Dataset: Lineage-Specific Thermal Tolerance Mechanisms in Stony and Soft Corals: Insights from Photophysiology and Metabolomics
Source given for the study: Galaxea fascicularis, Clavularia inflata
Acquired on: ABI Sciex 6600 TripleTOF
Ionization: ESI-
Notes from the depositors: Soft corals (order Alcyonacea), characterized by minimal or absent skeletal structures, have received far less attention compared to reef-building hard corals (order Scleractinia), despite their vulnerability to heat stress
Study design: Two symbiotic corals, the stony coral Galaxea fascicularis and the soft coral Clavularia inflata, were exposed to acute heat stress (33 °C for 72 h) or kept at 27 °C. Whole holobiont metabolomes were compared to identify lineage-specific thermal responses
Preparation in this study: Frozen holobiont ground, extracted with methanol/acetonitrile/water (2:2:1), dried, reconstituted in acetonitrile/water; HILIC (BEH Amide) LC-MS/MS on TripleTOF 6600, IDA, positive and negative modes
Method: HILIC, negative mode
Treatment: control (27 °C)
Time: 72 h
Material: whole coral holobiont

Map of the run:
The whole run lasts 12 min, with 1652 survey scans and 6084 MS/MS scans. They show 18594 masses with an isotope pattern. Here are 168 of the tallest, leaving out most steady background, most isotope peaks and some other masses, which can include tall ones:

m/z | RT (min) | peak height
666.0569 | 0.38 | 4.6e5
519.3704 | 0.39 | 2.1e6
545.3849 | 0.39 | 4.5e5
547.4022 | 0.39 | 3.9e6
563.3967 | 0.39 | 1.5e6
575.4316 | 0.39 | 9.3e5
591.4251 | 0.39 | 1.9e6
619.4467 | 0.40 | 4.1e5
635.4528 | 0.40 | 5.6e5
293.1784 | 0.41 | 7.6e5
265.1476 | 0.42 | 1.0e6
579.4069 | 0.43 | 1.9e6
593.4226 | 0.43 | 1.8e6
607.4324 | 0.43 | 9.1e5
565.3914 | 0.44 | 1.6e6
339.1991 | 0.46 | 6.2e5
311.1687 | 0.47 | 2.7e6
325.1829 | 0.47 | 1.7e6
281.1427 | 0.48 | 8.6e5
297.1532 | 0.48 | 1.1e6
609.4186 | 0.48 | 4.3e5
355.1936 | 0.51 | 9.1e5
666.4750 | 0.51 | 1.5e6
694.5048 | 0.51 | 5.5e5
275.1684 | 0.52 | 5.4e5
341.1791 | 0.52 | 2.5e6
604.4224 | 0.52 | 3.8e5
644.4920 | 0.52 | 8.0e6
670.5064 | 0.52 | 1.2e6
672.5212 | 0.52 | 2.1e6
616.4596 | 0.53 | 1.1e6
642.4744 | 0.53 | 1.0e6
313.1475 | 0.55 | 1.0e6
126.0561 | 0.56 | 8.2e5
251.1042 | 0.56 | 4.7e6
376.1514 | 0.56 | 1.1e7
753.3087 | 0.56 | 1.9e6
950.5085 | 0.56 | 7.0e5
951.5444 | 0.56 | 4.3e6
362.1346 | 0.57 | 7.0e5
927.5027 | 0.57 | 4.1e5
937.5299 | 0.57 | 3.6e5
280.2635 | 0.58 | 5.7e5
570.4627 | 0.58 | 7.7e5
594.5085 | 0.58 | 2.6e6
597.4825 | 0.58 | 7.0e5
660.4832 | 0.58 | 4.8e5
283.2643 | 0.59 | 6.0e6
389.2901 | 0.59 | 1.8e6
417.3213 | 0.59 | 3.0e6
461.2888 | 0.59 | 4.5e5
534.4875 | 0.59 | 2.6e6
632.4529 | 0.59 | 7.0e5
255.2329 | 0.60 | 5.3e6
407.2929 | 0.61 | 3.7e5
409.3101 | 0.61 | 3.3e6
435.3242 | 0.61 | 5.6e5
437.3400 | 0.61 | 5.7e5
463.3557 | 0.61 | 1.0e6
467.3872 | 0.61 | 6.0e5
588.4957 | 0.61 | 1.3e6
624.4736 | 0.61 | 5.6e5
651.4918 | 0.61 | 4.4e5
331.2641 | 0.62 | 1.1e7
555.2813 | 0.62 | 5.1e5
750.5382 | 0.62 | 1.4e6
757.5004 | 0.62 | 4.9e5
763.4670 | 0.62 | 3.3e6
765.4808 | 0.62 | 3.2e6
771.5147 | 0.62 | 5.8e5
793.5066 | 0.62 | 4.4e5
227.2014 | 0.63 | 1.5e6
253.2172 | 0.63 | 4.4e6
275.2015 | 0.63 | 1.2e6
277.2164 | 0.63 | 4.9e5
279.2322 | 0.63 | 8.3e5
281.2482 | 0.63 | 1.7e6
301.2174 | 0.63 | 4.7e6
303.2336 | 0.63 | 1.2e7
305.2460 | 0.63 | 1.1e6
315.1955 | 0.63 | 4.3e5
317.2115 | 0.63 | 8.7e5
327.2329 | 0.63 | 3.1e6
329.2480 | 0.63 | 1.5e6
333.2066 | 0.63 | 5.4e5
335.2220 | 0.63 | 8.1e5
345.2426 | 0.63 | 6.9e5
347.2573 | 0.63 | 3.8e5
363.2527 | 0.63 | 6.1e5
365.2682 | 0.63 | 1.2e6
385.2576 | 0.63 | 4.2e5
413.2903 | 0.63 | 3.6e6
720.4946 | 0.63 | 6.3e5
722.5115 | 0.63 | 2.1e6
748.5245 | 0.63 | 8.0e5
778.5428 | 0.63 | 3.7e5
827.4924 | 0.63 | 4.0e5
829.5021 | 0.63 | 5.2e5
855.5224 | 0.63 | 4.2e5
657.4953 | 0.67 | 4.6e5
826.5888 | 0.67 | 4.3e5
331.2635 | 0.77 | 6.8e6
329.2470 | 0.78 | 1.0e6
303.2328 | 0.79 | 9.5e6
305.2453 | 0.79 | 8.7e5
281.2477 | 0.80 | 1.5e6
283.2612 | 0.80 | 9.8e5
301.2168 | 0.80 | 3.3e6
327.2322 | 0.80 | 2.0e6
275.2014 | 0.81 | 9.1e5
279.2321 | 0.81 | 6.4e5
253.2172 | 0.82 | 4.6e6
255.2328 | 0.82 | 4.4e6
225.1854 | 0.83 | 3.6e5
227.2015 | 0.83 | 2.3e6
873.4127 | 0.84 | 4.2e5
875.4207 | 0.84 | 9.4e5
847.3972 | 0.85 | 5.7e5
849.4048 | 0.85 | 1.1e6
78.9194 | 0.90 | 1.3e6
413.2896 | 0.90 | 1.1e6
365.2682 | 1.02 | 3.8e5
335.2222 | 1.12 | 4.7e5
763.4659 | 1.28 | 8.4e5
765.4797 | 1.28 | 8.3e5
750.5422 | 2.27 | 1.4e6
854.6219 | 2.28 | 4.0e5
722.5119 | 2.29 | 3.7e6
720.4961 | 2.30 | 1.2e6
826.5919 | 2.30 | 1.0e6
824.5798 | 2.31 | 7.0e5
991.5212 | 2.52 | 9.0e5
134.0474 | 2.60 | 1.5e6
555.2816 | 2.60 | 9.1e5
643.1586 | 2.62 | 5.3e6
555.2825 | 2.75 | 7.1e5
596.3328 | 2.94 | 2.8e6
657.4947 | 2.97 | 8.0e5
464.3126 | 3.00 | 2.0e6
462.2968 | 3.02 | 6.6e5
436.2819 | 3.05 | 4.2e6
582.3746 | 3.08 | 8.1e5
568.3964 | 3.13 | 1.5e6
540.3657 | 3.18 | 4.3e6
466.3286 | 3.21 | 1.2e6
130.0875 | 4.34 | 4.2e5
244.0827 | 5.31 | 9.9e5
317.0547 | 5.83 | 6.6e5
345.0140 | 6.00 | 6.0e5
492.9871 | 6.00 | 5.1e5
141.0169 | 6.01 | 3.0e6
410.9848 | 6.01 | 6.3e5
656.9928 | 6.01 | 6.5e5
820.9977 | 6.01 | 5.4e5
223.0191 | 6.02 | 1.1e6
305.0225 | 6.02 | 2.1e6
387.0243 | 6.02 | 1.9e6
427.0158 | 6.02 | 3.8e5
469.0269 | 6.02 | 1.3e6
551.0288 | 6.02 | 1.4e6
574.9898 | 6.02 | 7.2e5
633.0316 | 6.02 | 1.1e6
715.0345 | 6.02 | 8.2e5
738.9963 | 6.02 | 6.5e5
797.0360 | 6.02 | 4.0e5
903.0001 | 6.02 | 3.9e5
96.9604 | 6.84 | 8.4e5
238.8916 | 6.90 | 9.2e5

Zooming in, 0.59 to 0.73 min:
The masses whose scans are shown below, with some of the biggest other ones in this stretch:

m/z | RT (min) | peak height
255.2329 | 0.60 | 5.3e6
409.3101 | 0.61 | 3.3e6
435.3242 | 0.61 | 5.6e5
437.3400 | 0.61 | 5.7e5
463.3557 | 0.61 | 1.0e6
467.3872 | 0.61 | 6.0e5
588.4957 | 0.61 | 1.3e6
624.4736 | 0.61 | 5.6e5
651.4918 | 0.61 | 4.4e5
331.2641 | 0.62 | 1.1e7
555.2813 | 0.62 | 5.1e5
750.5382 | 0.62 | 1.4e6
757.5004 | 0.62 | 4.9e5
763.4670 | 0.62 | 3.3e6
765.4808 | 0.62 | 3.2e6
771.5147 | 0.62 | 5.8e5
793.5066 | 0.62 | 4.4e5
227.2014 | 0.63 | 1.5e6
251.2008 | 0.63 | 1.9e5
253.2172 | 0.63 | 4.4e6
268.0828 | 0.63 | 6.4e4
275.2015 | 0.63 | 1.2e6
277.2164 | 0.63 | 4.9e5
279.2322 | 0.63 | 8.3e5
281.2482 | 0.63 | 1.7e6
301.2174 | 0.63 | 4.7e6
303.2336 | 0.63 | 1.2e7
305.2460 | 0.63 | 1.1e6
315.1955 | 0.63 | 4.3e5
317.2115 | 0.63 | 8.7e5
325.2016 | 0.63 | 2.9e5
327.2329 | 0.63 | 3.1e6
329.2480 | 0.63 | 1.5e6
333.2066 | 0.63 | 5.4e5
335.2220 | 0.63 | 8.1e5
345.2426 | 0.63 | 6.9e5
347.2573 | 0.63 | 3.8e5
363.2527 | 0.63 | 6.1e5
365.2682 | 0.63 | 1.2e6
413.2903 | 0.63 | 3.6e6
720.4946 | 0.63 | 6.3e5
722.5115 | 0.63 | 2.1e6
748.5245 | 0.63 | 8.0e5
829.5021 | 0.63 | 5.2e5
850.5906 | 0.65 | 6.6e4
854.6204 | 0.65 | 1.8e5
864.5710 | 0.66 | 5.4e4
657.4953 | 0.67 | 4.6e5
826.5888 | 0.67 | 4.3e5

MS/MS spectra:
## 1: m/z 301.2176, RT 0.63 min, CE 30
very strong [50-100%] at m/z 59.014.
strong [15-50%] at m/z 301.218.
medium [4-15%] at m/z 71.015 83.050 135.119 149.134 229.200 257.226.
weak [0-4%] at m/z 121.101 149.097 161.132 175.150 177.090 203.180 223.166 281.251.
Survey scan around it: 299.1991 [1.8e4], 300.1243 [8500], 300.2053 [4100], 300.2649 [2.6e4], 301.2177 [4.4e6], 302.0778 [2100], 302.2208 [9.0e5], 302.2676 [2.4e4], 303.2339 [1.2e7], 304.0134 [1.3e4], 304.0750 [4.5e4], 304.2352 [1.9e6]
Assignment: Tentatively the lipid FA 20:5 (C20H30O2, [M-H]-).
Fragment ions: m/z 301.218 C20H29O2- precursor | m/z 257.226 C19H29- (CO2 lost) | m/z 149.134 C11H17- (C9H12O2 lost) | m/z 135.119 C10H15- (C10H14O2 lost) | m/z 83.050 C5H7O- | m/z 71.015 C3H3O2- | m/z 59.014 C2H3O2-

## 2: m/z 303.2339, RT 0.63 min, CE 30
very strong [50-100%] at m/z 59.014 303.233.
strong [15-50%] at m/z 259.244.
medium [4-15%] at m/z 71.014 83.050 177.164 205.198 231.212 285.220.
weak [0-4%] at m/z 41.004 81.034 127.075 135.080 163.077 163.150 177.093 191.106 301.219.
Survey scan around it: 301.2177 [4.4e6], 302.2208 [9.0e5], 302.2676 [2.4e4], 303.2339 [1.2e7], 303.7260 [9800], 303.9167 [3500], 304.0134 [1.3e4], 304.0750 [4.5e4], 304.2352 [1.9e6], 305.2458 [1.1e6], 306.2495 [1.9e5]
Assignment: Lipid FA 20:4 (C20H32O2, [M-H]-), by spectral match. Belongs to fatty acid.
Fragment ions: m/z 303.233 C20H31O2- precursor | m/z 259.244 C19H31- (CO2 lost) | m/z 231.212 C17H27- (C3H4O2 lost) | m/z 177.164 C13H21- (C7H10O2 lost) | m/z 177.093 C11H13O2- (C9H18 lost) | m/z 163.077 C10H11O2- (C10H20 lost) | m/z 83.050 C5H7O- | m/z 71.014 C3H3O2- | m/z 59.014 C2H3O2-

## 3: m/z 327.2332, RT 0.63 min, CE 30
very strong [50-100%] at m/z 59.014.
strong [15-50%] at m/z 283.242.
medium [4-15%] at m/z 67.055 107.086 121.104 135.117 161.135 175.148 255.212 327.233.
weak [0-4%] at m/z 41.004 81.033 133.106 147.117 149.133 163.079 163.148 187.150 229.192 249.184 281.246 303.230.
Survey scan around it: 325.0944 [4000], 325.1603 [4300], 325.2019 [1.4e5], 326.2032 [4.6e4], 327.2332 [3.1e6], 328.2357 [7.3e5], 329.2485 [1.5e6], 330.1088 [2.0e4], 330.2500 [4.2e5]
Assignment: Tentatively the lipid FA 22:6 (C22H32O2, [M-H]-).
Fragment ions: m/z 327.233 C22H31O2- precursor | m/z 283.242 C21H31- (CO2 lost) | m/z 255.212 C19H27- (C3H4O2 lost) | m/z 175.148 C13H19- (C9H12O2 lost) | m/z 135.117 C10H15- (C12H16O2 lost) | m/z 107.086 C8H11- | m/z 67.055 C5H7- | m/z 59.014 C2H3O2-

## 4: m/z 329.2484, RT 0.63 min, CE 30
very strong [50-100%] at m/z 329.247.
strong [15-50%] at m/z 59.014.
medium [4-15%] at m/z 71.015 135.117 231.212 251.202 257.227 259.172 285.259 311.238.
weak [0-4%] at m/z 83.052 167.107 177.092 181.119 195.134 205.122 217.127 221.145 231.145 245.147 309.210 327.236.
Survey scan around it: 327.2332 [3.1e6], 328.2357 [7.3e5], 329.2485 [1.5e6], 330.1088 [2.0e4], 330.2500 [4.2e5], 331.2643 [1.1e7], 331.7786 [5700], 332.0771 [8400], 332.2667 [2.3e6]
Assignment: Ion formula C22H33O2-; adduct and structure open. Likely class: Fatty Acyls.
Fragment ions: m/z 329.247 C22H33O2- precursor | m/z 311.238 C22H31O- (H2O lost) | m/z 285.259 C21H33- (CO2 lost) | m/z 259.172 C17H23O2- (C5H10 lost) | m/z 257.227 C19H29- (C3H4O2 lost) | m/z 251.202 C16H27O2- (C6H6 lost) | m/z 231.212 C17H27- (C5H6O2 lost) | m/z 177.092 C11H13O2- (C11H20 lost) | m/z 167.107 C10H15O2- (C12H18 lost) | m/z 135.117 C10H15- (C12H18O2 lost) | m/z 71.015 C3H3O2- | m/z 59.014 C2H3O2-

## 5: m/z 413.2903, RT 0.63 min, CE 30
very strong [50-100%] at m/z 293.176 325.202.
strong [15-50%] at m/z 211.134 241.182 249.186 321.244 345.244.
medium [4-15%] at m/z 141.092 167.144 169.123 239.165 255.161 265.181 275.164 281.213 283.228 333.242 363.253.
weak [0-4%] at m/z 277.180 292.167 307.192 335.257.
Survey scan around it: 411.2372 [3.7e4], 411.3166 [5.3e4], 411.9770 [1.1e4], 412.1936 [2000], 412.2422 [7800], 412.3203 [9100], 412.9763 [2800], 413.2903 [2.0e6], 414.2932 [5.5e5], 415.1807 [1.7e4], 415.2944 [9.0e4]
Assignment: Best ion formula, uncertain: C23H41O6-.
Fragment ions: m/z 363.253 C22H35O4- | m/z 345.244 C22H33O3- | m/z 333.242 C21H33O3- | m/z 325.202 C18H29O5- (C5H12O lost) | m/z 321.244 C20H33O3- (C3H8O3 lost) | m/z 283.228 C17H31O3- (C6H10O3 lost) | m/z 281.213 C17H29O3- (C6H12O3 lost) | m/z 265.181 C16H25O3- (C7H16O3 lost) | m/z 255.161 C14H23O4- (C9H18O2 lost) | m/z 249.186 C16H25O2- (C7H16O4 lost) | m/z 241.182 C14H25O3- (C9H16O3 lost) | m/z 239.165 C14H23O3- (C9H18O3 lost) | m/z 211.134 C12H19O3- | m/z 169.123 C10H17O2- | m/z 167.144 C11H19O- | m/z 141.092 C8H13O2-

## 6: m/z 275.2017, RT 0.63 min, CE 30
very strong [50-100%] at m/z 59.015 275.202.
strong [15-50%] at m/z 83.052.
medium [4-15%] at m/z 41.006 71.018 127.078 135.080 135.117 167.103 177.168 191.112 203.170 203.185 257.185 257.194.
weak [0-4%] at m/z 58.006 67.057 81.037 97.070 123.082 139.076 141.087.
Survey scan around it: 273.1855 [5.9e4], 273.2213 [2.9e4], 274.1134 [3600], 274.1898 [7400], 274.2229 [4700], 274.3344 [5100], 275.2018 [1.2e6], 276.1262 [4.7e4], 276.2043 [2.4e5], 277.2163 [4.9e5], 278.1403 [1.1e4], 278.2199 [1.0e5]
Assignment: Likely formula C18H28O2 ([M-H]-, ion C18H27O2-). A better scan would help confirm this.
Fragment ions: m/z 275.202 C18H27O2- precursor | m/z 59.015 C2H3O2-

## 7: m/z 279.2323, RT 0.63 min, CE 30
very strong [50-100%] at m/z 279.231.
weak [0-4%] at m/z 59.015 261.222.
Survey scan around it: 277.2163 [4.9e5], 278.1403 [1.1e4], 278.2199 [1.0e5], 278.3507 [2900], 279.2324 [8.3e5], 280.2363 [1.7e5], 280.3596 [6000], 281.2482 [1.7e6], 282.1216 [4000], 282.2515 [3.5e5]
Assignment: Ion formula C18H31O2-; adduct and structure open. Likely class: Fatty Acyls. May be an in-source fragment.
Fragment ions: m/z 279.231 C18H31O2- precursor | m/z 261.222 C18H29O- (H2O lost) | m/z 59.015 C2H3O2-

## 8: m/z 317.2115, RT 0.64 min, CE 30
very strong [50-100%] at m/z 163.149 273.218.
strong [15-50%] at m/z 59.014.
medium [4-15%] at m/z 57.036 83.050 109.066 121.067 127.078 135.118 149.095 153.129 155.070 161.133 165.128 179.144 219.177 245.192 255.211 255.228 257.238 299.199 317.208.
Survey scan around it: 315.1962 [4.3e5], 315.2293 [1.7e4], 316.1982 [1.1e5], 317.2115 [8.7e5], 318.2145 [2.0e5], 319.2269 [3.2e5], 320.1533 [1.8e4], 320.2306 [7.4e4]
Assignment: Ion formula C20H29O3-; adduct and structure open.
Fragment ions: m/z 317.208 C20H29O3- precursor | m/z 255.211 C19H27- (CH2O3 lost) | m/z 245.192 C17H25O- (C3H4O2 lost) | m/z 179.144 C12H19O- (C8H10O2 lost) | m/z 165.128 C11H17O- (C9H12O2 lost) | m/z 163.149 C12H19- (C8H10O3 lost) | m/z 161.133 C12H17- (C8H12O3 lost) | m/z 155.070 C8H11O3- (C12H18 lost) | m/z 153.129 C10H17O- (C10H12O2 lost) | m/z 135.118 C10H15- (C10H14O3 lost) | m/z 121.067 C8H9O- (C12H20O2 lost) | m/z 109.066 C7H9O- | m/z 83.050 C5H7O- | m/z 59.014 C2H3O2-

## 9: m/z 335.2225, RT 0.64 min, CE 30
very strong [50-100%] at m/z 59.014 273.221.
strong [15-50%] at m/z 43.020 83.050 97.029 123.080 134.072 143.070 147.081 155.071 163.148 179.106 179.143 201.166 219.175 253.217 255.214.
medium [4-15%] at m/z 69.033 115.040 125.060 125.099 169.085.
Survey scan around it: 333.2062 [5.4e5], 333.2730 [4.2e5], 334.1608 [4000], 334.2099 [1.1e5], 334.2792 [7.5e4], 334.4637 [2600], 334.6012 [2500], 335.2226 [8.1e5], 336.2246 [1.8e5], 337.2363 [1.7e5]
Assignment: Ion formula C20H31O4-; adduct and structure open. Likely class: Fatty Acyls.
Fragment ions: m/z 273.221 C19H29O- (CH2O3 lost) | m/z 253.217 C16H29O2- (C4H2O2 lost) | m/z 219.175 C15H23O- (C5H8O3 lost) | m/z 201.166 C15H21- (C5H10O4 lost) | m/z 179.143 C12H19O- (C8H12O3 lost) | m/z 179.106 C11H15O2- (C9H16O2 lost) | m/z 163.148 C12H19- (C8H12O4 lost) | m/z 155.071 C8H11O3- (C12H20O lost) | m/z 147.081 C10H11O- (C10H20O3 lost) | m/z 143.070 C7H11O3- (C13H20O lost) | m/z 125.060 C7H9O2- | m/z 115.040 C5H7O3- | m/z 97.029 C5H5O2- | m/z 83.050 C5H7O- | m/z 69.033 C4H5O- | m/z 59.014 C2H3O2- | m/z 43.020 C2H3O-

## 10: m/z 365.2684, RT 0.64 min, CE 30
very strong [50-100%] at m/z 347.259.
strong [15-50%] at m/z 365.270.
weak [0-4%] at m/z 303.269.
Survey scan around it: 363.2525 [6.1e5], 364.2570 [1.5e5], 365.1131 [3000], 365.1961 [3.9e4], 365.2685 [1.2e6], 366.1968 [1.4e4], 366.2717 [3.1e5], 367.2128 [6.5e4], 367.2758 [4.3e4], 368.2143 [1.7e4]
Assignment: Likely formula C22H38O4 ([M-H]-, ion C22H37O4-). Likely class: Fatty Acyls.
Fragment ions: m/z 365.270 C22H37O4- precursor | m/z 347.259 C22H35O3- (H2O lost)

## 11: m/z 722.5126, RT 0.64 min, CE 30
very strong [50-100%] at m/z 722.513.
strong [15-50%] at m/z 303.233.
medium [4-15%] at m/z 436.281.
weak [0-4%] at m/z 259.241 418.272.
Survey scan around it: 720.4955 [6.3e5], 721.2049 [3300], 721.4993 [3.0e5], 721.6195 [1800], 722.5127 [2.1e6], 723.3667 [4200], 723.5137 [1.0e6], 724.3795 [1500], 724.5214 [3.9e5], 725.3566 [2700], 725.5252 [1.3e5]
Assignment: Likely formula C41H74NO7P ([M-H]-, ion C41H73NO7P-). Likely class: Glycerophospholipids.
Fragment ions: m/z 722.513 C41H73NO7P- precursor | m/z 436.281 C21H43NO6P- | m/z 303.233 C20H31O2-

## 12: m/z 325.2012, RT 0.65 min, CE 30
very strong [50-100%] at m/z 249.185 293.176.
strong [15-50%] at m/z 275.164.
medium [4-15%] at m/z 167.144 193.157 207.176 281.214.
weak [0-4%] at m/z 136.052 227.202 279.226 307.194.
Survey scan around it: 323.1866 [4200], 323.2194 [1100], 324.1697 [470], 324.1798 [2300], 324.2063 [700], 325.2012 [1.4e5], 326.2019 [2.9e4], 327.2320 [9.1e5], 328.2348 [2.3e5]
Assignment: Appears at about the same time as scan 5, whose fragments include this mass, so it may be a piece formed before the scan. From this scan alone: Ion formula C18H29O5-; adduct and structure open.
Fragment ions: m/z 293.176 C17H25O4- (CH4O lost) | m/z 275.164 C17H23O3- | m/z 249.185 C16H25O2- (C2H4O3 lost) | m/z 207.176 C14H23O- (C4H6O4 lost) | m/z 167.144 C11H19O- (C7H10O4 lost)

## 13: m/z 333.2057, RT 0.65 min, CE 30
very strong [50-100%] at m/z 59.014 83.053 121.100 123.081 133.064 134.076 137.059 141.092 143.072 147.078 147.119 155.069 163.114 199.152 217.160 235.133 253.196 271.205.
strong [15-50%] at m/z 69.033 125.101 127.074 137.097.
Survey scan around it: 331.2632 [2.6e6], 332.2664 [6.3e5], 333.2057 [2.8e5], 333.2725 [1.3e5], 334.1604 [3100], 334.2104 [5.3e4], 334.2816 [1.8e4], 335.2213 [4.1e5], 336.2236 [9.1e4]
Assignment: Ion formula C20H29O4-; adduct and structure open.

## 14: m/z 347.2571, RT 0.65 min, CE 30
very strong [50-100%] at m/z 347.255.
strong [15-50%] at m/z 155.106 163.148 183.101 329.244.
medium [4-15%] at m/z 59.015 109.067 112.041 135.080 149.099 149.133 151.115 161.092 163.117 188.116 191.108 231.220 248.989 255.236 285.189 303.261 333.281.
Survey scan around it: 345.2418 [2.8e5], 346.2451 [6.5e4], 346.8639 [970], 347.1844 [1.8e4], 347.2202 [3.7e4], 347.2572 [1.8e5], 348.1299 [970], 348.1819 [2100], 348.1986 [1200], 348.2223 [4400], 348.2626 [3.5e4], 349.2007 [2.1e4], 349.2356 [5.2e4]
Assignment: Elutes with scan 10, whose fragments include this mass, so it may be a piece formed before the scan. Without that clue: By mass alone: 149.133 C11H17-, 112.041 C5H6NO2-, 109.067 C7H9O-.

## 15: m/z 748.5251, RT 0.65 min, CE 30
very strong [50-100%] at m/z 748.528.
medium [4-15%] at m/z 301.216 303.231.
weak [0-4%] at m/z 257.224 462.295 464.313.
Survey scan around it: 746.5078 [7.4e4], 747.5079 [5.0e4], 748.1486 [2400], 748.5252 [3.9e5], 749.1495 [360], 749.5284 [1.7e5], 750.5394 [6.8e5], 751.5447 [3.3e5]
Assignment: Likely formula C43H76NO7P ([M-H]-, ion C43H75NO7P-). Likely class: Glycerophospholipids.
Fragment ions: m/z 748.528 C43H75NO7P- precursor | m/z 464.313 C23H47NO6P- | m/z 303.231 C20H31O2- | m/z 301.216 C20H29O2-

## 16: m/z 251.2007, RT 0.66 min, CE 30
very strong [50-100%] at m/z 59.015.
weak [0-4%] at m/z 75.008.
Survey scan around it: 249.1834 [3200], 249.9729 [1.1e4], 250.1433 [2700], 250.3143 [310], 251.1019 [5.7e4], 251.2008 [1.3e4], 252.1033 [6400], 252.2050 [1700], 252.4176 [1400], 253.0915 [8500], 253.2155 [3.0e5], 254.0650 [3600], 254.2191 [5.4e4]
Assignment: Appears at about the same time as scan 4, which has this ion among its fragments, so it may be a piece broken off in the ion source. Going by this scan only: Best ion formula, uncertain: C16H27O2-. May be an in-source fragment. The spectrum may be mixed.
Fragment ions: m/z 59.015 C2H3O2- (C14H24 lost)

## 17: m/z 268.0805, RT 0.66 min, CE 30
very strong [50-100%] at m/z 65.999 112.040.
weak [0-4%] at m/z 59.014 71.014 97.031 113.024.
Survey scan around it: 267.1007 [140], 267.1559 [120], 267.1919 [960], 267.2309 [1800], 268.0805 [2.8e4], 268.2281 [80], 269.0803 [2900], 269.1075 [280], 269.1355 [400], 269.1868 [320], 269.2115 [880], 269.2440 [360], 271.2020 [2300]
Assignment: Best ion formula, uncertain: C12H14NO6-. Another ion of the same compound would help confirm this.
Fragment ions: m/z 112.040 C5H6NO2- (C7H8O4 lost) | m/z 65.999 C3NO-

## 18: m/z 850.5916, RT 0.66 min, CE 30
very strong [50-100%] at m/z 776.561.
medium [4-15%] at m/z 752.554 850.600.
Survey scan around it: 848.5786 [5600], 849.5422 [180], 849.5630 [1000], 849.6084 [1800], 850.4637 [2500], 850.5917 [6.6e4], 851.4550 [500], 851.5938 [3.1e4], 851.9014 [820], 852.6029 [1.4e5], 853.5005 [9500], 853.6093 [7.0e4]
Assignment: [M+CH3COO]- of PC O-38:6, C46H82NO7P.
Fragment ions: m/z 850.600 C48H85NO9P- precursor | m/z 776.561 C45H79NO7P- (C3H6O2 lost) | m/z 752.554 C43H79NO7P- (C5H6O2 lost)

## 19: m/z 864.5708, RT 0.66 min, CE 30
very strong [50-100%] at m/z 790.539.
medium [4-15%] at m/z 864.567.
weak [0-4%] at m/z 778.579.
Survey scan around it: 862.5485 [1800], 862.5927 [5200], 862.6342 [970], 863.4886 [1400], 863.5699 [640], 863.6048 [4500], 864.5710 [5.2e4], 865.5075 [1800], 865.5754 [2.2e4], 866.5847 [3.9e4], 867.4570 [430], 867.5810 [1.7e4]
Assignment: Ion formula C48H83NO10P-; adduct and structure open. Likely class: Glycerophospholipids.
Fragment ions: m/z 864.567 C48H83NO10P- precursor | m/z 790.539 C45H77NO8P- (C3H6O2 lost)

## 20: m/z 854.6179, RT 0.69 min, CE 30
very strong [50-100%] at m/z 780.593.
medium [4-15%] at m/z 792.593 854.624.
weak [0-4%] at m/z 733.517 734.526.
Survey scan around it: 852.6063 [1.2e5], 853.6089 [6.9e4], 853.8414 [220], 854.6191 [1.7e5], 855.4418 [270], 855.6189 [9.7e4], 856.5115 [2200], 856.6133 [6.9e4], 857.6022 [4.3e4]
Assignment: Likely formula C46H86NO7P ([M+CH3COO]-, ion C48H89NO9P-). Likely class: Glycerophospholipids.
Fragment ions: m/z 854.624 C48H89NO9P- precursor | m/z 780.593 C45H83NO7P- (C3H6O2 lost)

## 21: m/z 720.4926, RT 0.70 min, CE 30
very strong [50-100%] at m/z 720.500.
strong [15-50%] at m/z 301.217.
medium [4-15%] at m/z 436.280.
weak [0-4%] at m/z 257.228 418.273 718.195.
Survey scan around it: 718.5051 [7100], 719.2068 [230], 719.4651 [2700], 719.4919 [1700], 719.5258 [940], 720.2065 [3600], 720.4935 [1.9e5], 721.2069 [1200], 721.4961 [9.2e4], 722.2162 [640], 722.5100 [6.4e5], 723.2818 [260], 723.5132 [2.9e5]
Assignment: Lipid PE O-36:6 (C41H72NO7P, [M-H]-), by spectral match. Sum composition; the individual chains are not resolved. (ether phosphatidylethanolamine).
Fragment ions: m/z 720.500 C41H71NO7P- precursor | m/z 436.280 C21H43NO6P- | m/z 418.273 C21H41NO5P- | m/z 301.217 C20H29O2- | m/z 257.228 C19H29-

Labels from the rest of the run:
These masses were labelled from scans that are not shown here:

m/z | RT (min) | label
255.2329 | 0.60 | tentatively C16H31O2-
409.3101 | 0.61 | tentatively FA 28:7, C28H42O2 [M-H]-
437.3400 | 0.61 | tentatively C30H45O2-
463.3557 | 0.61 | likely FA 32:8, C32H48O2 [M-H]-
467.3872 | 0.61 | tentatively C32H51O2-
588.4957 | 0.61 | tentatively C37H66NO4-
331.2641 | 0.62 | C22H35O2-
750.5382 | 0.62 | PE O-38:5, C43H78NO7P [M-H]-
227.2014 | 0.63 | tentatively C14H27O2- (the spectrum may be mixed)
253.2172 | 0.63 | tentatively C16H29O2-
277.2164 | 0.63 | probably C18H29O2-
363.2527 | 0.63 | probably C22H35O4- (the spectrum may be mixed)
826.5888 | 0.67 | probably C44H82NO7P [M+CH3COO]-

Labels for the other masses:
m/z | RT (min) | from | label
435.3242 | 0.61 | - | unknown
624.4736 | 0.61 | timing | probably [M+Cl]- of the molecule that gives 588.4957 (tentatively C37H67NO4)
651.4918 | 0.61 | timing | probably [M+NO3]- of the molecule that gives 588.4957 (tentatively C37H67NO4)
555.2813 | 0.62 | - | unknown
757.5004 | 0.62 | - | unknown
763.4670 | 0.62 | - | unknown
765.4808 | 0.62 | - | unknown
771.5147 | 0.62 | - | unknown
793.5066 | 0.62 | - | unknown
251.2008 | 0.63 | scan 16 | tentatively C16H27O2- (the spectrum may be mixed)
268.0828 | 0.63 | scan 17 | tentatively C12H14NO6-
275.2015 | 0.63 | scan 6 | probably C18H28O2 [M-H]-
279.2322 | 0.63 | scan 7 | C18H31O2-
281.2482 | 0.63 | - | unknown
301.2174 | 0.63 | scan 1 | tentatively FA 20:5, C20H30O2 [M-H]-
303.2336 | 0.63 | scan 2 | putatively FA 20:4, C20H32O2 [M-H]-
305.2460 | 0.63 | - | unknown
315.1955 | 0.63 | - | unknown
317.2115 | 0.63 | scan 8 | C20H29O3-
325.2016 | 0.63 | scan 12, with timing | C18H29O5-, probably an in-source fragment of the molecule that gives 413.2903 (tentatively C23H41O6-)
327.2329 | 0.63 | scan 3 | tentatively FA 22:6, C22H32O2 [M-H]-
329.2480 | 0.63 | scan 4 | C22H33O2-
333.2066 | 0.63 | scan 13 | probably C20H29O4-
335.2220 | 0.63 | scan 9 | C20H31O4-
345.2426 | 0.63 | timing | probably an in-source fragment of the molecule that gives 413.2903 (tentatively C23H41O6-)
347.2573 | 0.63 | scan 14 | unknown
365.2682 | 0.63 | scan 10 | probably C22H38O4 [M-H]-
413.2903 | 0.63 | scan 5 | tentatively C23H41O6-
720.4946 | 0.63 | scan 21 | putatively PE O-36:6, C41H72NO7P [M-H]-
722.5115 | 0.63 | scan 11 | probably C41H74NO7P [M-H]-
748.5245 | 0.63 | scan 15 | probably C43H76NO7P [M-H]-
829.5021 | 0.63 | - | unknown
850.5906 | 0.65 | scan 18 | PC O-38:6, C46H82NO7P [M+CH3COO]-
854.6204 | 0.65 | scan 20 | probably C46H86NO7P [M+CH3COO]-
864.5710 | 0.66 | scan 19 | C48H83NO10P-
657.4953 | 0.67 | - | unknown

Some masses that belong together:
- At 0.61 min, 3 masses probably come from one molecule, C37H67NO4: 588.4957 [M-H]-, 624.4736 [M+Cl]- and 651.4918 [M+NO3]-.